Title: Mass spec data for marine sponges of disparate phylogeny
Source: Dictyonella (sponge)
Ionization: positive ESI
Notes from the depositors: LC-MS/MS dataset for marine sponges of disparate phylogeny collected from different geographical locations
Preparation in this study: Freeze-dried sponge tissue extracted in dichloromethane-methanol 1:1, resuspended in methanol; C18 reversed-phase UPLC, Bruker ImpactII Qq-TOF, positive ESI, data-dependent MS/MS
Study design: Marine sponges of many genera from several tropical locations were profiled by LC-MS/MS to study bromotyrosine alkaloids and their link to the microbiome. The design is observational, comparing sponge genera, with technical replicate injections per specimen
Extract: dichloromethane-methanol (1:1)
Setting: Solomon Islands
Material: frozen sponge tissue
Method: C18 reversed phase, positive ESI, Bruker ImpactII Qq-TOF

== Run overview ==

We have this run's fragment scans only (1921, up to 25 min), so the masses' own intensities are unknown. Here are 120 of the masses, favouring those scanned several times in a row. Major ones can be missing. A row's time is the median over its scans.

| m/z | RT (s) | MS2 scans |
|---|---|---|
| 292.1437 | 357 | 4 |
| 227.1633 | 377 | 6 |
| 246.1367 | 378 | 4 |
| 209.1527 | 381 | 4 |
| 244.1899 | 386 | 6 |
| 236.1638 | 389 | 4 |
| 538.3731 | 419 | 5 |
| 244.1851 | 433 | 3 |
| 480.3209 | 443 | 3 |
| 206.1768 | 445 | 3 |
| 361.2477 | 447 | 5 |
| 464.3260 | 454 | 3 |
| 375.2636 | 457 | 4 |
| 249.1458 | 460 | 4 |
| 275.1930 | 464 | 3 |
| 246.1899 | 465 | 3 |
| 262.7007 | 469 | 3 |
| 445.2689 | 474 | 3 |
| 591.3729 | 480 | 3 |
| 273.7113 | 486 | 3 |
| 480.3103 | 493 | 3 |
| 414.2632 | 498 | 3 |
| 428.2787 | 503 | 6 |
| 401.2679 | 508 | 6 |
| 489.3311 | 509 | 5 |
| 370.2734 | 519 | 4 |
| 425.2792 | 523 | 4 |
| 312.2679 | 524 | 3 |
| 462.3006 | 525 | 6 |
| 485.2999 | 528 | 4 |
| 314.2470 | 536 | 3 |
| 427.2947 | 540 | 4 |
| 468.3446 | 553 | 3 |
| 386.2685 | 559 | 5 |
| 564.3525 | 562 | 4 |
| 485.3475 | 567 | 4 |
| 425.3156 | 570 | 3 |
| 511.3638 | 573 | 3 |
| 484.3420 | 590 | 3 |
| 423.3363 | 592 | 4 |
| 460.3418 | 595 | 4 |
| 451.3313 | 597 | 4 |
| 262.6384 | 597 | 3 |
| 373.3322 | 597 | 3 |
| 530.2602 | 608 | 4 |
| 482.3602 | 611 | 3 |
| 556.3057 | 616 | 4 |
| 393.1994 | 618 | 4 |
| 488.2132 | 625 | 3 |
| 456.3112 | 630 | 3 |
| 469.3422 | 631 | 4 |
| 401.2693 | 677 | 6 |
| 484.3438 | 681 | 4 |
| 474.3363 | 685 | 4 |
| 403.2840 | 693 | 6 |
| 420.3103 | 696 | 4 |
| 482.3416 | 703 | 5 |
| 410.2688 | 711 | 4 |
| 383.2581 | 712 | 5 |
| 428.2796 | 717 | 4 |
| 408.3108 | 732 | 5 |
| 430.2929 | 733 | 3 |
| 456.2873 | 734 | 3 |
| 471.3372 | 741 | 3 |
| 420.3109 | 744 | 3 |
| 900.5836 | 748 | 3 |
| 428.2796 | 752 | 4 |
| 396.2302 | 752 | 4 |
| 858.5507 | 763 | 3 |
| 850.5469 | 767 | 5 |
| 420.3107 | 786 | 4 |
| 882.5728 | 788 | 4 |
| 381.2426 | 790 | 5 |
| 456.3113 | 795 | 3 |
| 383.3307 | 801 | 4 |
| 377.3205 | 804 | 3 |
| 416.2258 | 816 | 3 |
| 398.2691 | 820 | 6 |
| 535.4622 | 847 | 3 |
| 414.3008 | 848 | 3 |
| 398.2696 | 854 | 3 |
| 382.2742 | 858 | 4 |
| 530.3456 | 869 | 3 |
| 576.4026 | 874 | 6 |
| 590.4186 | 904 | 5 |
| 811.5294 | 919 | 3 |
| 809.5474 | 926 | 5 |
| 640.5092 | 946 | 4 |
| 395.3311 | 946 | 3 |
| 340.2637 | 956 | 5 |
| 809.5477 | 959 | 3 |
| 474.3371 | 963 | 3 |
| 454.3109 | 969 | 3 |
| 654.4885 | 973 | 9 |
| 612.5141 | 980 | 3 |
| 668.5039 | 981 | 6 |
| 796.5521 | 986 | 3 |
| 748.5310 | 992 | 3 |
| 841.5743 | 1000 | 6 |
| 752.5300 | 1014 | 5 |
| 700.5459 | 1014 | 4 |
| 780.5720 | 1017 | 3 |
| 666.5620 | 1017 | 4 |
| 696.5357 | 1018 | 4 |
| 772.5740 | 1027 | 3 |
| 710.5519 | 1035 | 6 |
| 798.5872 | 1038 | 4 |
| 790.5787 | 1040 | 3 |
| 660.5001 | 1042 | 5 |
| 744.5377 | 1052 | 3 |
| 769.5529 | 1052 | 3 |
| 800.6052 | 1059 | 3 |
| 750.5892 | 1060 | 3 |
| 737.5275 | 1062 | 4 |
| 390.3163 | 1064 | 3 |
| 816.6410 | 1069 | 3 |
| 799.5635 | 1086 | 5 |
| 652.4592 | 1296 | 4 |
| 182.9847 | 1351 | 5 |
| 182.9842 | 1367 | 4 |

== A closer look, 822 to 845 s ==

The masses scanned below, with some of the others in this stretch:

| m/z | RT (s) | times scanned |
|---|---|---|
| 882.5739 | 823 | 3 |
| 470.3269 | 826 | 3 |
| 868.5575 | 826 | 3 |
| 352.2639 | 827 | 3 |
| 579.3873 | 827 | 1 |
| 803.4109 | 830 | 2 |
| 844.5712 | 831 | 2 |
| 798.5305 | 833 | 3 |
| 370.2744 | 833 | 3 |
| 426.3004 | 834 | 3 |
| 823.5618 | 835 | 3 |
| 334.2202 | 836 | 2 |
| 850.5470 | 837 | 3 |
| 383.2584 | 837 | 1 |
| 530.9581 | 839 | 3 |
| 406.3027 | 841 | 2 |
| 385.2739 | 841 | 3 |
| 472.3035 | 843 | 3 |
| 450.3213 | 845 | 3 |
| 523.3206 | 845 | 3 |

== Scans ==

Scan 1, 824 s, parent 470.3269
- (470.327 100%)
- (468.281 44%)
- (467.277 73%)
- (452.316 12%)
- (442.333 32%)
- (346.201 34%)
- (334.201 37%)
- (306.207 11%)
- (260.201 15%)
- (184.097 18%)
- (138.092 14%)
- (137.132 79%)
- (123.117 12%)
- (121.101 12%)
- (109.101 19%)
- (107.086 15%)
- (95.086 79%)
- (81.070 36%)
Tentative composition C29H44NO4+.
Annotated peaks: 470.327 precursor; 452.316 C29H42NO3+ loss of H2O; 442.333 C28H44NO3+ loss of CO; 346.201 C20H28NO4+; 334.201 C19H28NO4+; 306.207 C18H28NO3+; 260.201 C17H26NO+; 184.097 C9H14NO3+; 138.092 C8H12NO+; 109.101 C8H13+; 107.086 C8H11+; 95.086 C7H11+; 81.070 C6H9+

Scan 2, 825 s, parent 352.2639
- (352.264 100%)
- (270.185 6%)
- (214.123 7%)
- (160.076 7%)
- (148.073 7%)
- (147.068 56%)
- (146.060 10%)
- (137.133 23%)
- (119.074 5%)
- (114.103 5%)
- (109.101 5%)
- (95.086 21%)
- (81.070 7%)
Ion C24H34NO+, likely [M+H]+ of C24H33NO; structure open.
Annotated peaks: 352.264 precursor; 270.185 C18H24NO+ loss of C6H10; 214.123 C14H16NO+; 160.076 C10H10NO+; 146.060 C9H8NO+; 109.101 C8H13+; 95.086 C7H11+; 81.070 C6H9+

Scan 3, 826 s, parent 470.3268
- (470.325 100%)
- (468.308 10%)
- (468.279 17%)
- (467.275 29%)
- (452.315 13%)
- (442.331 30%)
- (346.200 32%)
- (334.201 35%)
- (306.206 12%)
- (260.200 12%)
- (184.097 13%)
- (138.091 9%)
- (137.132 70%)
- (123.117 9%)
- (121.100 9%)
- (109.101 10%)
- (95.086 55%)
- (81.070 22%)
Tentative composition C29H44NO4+.
Annotated peaks: 470.325 precursor; 452.315 C29H42NO3+ loss of H2O; 442.331 C28H44NO3+ loss of CO; 346.200 C20H28NO4+; 334.201 C19H28NO4+; 306.206 C18H28NO3+; 260.200 C17H26NO+; 184.097 C9H14NO3+; 138.091 C8H12NO+; 109.101 C8H13+; 95.086 C7H11+; 81.070 C6H9+

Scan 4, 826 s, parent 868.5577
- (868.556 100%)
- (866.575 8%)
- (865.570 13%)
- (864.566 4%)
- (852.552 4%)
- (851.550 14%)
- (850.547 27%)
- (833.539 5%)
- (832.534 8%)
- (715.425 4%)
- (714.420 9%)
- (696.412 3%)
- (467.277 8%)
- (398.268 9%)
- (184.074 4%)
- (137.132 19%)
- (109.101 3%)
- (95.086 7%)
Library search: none. No confident formula. Precursor loses H2O to 850.547, 2 H2O to 832.534. Small ions: 109.101 C8H13+, 95.086 C7H11+.

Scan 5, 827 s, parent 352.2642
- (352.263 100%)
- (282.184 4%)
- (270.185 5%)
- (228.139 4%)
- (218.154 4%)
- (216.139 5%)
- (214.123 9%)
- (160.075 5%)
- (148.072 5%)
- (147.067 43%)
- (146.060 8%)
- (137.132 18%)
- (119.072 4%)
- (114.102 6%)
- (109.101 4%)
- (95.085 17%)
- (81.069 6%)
Ion C24H34NO+, likely [M+H]+ of C24H33NO; structure open.
Annotated peaks: 352.263 precursor; 282.184 C19H24NO+ loss of C5H10; 270.185 C18H24NO+ loss of C6H10; 228.139 C15H18NO+; 218.154 C14H20NO+; 216.139 C14H18NO+; 214.123 C14H16NO+; 160.075 C10H10NO+; 146.060 C9H8NO+; 109.101 C8H13+; 95.085 C7H11+; 81.069 C6H9+

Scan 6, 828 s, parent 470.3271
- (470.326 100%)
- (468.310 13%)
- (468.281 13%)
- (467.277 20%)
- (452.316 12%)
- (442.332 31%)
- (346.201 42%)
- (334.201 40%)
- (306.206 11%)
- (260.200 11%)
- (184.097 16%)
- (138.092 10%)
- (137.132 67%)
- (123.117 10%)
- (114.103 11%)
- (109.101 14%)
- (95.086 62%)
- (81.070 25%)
Tentative composition C29H44NO4+.
Annotated peaks: 470.326 precursor; 452.316 C29H42NO3+ loss of H2O; 442.332 C28H44NO3+ loss of CO; 346.201 C20H28NO4+; 334.201 C19H28NO4+; 306.206 C18H28NO3+; 260.200 C17H26NO+; 184.097 C9H14NO3+; 138.092 C8H12NO+; 109.101 C8H13+; 95.086 C7H11+; 81.070 C6H9+

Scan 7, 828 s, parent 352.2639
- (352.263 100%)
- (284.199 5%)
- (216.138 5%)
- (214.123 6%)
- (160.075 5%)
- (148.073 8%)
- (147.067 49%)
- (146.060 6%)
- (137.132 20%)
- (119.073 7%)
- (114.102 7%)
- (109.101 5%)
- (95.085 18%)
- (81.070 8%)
Ion C24H34NO+, likely [M+H]+ of C24H33NO; structure open.
Annotated peaks: 352.263 precursor; 284.199 C19H26NO+ loss of C5H8; 216.138 C14H18NO+; 214.123 C14H16NO+; 160.075 C10H10NO+; 146.060 C9H8NO+; 109.101 C8H13+; 95.085 C7H11+; 81.070 C6H9+

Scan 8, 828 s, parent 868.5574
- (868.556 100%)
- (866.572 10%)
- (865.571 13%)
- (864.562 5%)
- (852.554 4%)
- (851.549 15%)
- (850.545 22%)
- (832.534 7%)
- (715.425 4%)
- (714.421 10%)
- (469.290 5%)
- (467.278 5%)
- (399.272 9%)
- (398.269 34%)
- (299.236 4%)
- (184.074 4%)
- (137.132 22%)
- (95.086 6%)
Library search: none. No confident formula. Precursor loses H2O to 850.545, 2 H2O to 832.534. Small ions: 95.086 C7H11+.

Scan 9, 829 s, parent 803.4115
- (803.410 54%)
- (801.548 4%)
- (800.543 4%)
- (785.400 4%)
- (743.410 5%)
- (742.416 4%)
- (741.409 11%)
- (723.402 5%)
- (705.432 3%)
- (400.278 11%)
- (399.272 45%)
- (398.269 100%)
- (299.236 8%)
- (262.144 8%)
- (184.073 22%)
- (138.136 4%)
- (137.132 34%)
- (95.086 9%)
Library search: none. No confident formula. Small ions: 95.086 C7H11+.

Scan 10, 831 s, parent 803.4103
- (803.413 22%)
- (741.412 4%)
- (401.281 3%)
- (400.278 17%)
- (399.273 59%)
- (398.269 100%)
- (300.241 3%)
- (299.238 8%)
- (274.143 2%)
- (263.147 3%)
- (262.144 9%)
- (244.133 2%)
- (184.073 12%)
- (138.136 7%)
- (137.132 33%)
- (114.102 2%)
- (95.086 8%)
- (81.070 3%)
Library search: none. No confident formula. Small ions: 95.086 C7H11+.

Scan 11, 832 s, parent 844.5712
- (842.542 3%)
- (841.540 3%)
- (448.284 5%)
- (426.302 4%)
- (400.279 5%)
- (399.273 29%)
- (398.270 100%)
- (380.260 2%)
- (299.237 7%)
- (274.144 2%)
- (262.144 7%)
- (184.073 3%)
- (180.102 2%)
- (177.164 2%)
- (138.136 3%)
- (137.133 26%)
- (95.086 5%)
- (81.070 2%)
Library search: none. No confident formula. Small ions: 95.086 C7H11+.

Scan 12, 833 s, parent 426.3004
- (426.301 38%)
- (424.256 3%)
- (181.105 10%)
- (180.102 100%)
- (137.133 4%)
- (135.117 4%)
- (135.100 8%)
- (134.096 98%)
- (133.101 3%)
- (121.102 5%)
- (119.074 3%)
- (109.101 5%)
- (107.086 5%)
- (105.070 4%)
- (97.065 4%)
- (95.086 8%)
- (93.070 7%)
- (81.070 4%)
Ion C27H40NO3+, likely [M+H]+ of C27H39NO3; structure open.
Annotated peaks: 426.301 precursor; 180.102 C10H14NO2+; 135.117 C10H15+; 134.096 C9H12N+; 109.101 C8H13+; 107.086 C8H11+; 97.065 C6H9O+; 95.086 C7H11+; 93.070 C7H9+; 81.070 C6H9+
Chance of each structure for C27H39NO3 [M+H]+: Spongidepsin, C#CCCCC1CC(C)CCC(C)CC(C)C(=O)N(C)C(Cc2ccccc2)C(=O)O1: 0.44; other: 0.56

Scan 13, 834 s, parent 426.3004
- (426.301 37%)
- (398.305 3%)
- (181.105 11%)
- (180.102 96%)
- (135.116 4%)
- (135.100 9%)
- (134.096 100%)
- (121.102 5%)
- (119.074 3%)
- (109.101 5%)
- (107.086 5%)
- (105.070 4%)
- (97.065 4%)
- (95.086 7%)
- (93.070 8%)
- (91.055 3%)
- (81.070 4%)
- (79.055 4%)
Ion C27H40NO3+, likely [M+H]+ of C27H39NO3; structure open.
Annotated peaks: 426.301 precursor; 180.102 C10H14NO2+; 134.096 C9H12N+; 109.101 C8H13+; 107.086 C8H11+; 97.065 C6H9O+; 95.086 C7H11+; 93.070 C7H9+; 81.070 C6H9+
Chance of each structure for C27H39NO3 [M+H]+: Spongidepsin, C#CCCCC1CC(C)CCC(C)CC(C)C(=O)N(C)C(Cc2ccccc2)C(=O)O1: 0.44; other: 0.56

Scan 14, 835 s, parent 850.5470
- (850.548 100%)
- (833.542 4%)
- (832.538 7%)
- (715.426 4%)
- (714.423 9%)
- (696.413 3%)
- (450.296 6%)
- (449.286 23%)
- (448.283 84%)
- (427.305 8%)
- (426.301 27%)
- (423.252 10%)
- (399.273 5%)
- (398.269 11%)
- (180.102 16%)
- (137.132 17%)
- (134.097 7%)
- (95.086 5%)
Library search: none. No confident formula. Small ions: 134.097 C9H12N+, 95.086 C7H11+.

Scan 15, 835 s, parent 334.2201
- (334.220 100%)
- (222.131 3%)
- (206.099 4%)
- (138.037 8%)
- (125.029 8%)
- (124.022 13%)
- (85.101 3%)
Tentative composition C20H32NOS+.
Annotated peaks: 334.220 precursor; 222.131 C13H20NS+; 206.099 C12H16NS+; 138.037 C7H8NS+; 124.022 C6H6NS+; 85.101 C6H13+

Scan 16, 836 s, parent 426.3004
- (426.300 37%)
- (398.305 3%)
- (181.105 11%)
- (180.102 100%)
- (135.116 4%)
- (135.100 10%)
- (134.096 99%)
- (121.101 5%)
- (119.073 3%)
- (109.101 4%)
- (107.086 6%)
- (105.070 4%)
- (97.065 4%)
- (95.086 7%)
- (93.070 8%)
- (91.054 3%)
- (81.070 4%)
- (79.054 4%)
Ion C27H40NO3+, likely [M+H]+ of C27H39NO3; structure open.
Annotated peaks: 426.300 precursor; 180.102 C10H14NO2+; 134.096 C9H12N+; 109.101 C8H13+; 107.086 C8H11+; 97.065 C6H9O+; 95.086 C7H11+; 93.070 C7H9+; 81.070 C6H9+
Chance of each structure for C27H39NO3 [M+H]+: Spongidepsin, C#CCCCC1CC(C)CCC(C)CC(C)C(=O)N(C)C(Cc2ccccc2)C(=O)O1: 0.44; other: 0.56

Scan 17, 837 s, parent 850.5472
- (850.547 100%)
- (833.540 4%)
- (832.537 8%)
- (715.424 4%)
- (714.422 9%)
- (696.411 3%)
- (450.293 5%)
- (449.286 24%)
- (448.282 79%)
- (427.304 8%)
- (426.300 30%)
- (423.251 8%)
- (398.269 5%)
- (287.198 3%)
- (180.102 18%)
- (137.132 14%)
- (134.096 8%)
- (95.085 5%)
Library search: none. No confident formula. Small ions: 134.096 C9H12N+, 95.085 C7H11+.

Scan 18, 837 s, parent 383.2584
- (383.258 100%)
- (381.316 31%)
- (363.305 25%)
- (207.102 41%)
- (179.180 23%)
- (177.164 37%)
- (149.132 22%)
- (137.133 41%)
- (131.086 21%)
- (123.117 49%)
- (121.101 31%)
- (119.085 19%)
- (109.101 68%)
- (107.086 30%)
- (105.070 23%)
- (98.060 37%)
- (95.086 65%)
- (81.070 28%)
Tentative composition C25H35O3+.
Annotated peaks: 383.258 precursor; 207.102 C12H15O3+; 179.180 C13H23+; 177.164 C13H21+; 149.132 C11H17+; 131.086 C10H11+; 119.085 C9H11+; 109.101 C8H13+; 107.086 C8H11+; 105.070 C8H9+; 95.086 C7H11+; 81.070 C6H9+
Chance of each structure for C25H36O4 [M+H-H2O]+: cacospongionolide B, C=C1CCCC2C1(C)CCC(C)C2(C)CCC1=CCC(C2=CC(=O)OC2O)OC1: 0.15; other: 0.85

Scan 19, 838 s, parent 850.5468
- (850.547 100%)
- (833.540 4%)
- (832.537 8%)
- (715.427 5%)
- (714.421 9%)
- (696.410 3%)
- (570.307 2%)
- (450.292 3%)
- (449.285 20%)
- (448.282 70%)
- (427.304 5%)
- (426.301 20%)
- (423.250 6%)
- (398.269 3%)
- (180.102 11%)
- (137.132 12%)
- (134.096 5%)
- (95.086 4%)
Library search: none. No confident formula. Precursor loses H2O to 832.537. Small ions: 95.086 C7H11+.

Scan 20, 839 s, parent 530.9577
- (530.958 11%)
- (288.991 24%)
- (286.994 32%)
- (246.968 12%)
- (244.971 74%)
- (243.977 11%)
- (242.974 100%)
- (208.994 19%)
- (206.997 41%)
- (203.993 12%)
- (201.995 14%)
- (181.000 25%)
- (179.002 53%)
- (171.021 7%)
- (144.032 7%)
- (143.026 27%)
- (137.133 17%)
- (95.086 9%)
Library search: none. No confident formula. Small ions: 95.086 C7H11+.

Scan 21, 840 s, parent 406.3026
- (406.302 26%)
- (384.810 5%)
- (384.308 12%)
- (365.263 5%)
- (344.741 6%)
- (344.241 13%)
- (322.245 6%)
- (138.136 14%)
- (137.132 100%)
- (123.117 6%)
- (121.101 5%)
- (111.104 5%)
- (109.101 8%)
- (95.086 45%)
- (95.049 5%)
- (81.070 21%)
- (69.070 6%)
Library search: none. No confident formula. Small ions: 95.086 C7H11+, 81.070 C6H9+, 69.070 C5H9+.

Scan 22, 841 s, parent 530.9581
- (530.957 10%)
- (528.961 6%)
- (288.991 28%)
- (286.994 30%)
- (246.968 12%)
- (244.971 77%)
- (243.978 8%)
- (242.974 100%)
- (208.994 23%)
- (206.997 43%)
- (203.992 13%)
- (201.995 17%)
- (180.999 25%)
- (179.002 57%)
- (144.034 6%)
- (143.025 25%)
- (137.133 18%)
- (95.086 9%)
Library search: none. No confident formula. Small ions: 95.086 C7H11+.

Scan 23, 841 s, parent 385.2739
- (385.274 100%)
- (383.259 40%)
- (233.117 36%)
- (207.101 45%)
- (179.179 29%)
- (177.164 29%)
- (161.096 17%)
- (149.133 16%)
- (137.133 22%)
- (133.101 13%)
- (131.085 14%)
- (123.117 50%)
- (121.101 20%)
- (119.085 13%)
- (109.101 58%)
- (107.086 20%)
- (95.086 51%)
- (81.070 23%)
The ion is C25H37O3+. Class: Prenol lipids.
Annotated peaks: 385.274 precursor; 233.117 C14H17O3+; 207.101 C12H15O3+; 179.179 C13H23+; 177.164 C13H21+; 161.096 C11H13O+; 149.133 C11H17+; 133.101 C10H13+; 131.085 C10H11+; 119.085 C9H11+; 109.101 C8H13+; 107.086 C8H11+; 95.086 C7H11+; 81.070 C6H9+

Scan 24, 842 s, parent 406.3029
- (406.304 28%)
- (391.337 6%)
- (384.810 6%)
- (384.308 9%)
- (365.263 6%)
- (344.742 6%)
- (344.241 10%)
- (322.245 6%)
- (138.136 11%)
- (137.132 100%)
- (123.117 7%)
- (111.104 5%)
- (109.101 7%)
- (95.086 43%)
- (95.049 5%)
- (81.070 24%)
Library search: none. No confident formula. Small ions: 109.101 C8H13+, 95.086 C7H11+, 81.070 C6H9+.

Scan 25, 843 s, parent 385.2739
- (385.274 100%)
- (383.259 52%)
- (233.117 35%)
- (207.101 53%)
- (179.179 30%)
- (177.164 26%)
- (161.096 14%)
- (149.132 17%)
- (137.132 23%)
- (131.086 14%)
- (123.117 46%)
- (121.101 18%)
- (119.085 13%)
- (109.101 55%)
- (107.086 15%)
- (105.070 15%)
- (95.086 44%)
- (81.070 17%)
The ion is C25H37O3+. Class: Prenol lipids.
Annotated peaks: 385.274 precursor; 233.117 C14H17O3+; 207.101 C12H15O3+; 179.179 C13H23+; 177.164 C13H21+; 161.096 C11H13O+; 149.132 C11H17+; 131.086 C10H11+; 119.085 C9H11+; 109.101 C8H13+; 107.086 C8H11+; 105.070 C8H9+; 95.086 C7H11+; 81.070 C6H9+

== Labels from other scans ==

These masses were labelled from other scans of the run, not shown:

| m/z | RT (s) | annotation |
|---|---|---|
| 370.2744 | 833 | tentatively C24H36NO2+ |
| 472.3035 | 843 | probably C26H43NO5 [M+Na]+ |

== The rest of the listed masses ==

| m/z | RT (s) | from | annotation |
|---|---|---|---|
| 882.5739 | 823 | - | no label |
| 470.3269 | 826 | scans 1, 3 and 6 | tentatively C29H44NO4+ |
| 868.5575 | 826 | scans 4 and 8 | no label |
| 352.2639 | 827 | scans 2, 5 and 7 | probably C24H33NO [M+H]+ |
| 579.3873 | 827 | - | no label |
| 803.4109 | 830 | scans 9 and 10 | no label |
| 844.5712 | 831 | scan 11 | no label |
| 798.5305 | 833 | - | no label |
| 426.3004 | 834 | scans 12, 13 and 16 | probably C27H39NO3 [M+H]+ |
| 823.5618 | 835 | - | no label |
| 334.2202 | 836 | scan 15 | tentatively C20H32NOS+ |
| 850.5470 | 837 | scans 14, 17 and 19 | no label |
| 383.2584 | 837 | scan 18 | tentatively C25H35O3+ |
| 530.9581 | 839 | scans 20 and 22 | no label |
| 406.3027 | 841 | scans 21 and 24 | no label |
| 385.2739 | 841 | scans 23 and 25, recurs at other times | C25H37O3+ (perhaps background, or a peak's tail) |
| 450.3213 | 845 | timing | probably [M+H]+ of the molecule that gives 472.3035 (C26H43NO5) |
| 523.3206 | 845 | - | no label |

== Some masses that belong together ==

- At 843 s, 2 masses probably come from one molecule, C26H43NO5: 472.3035 [M+Na]+ and 450.3213 [M+H]+.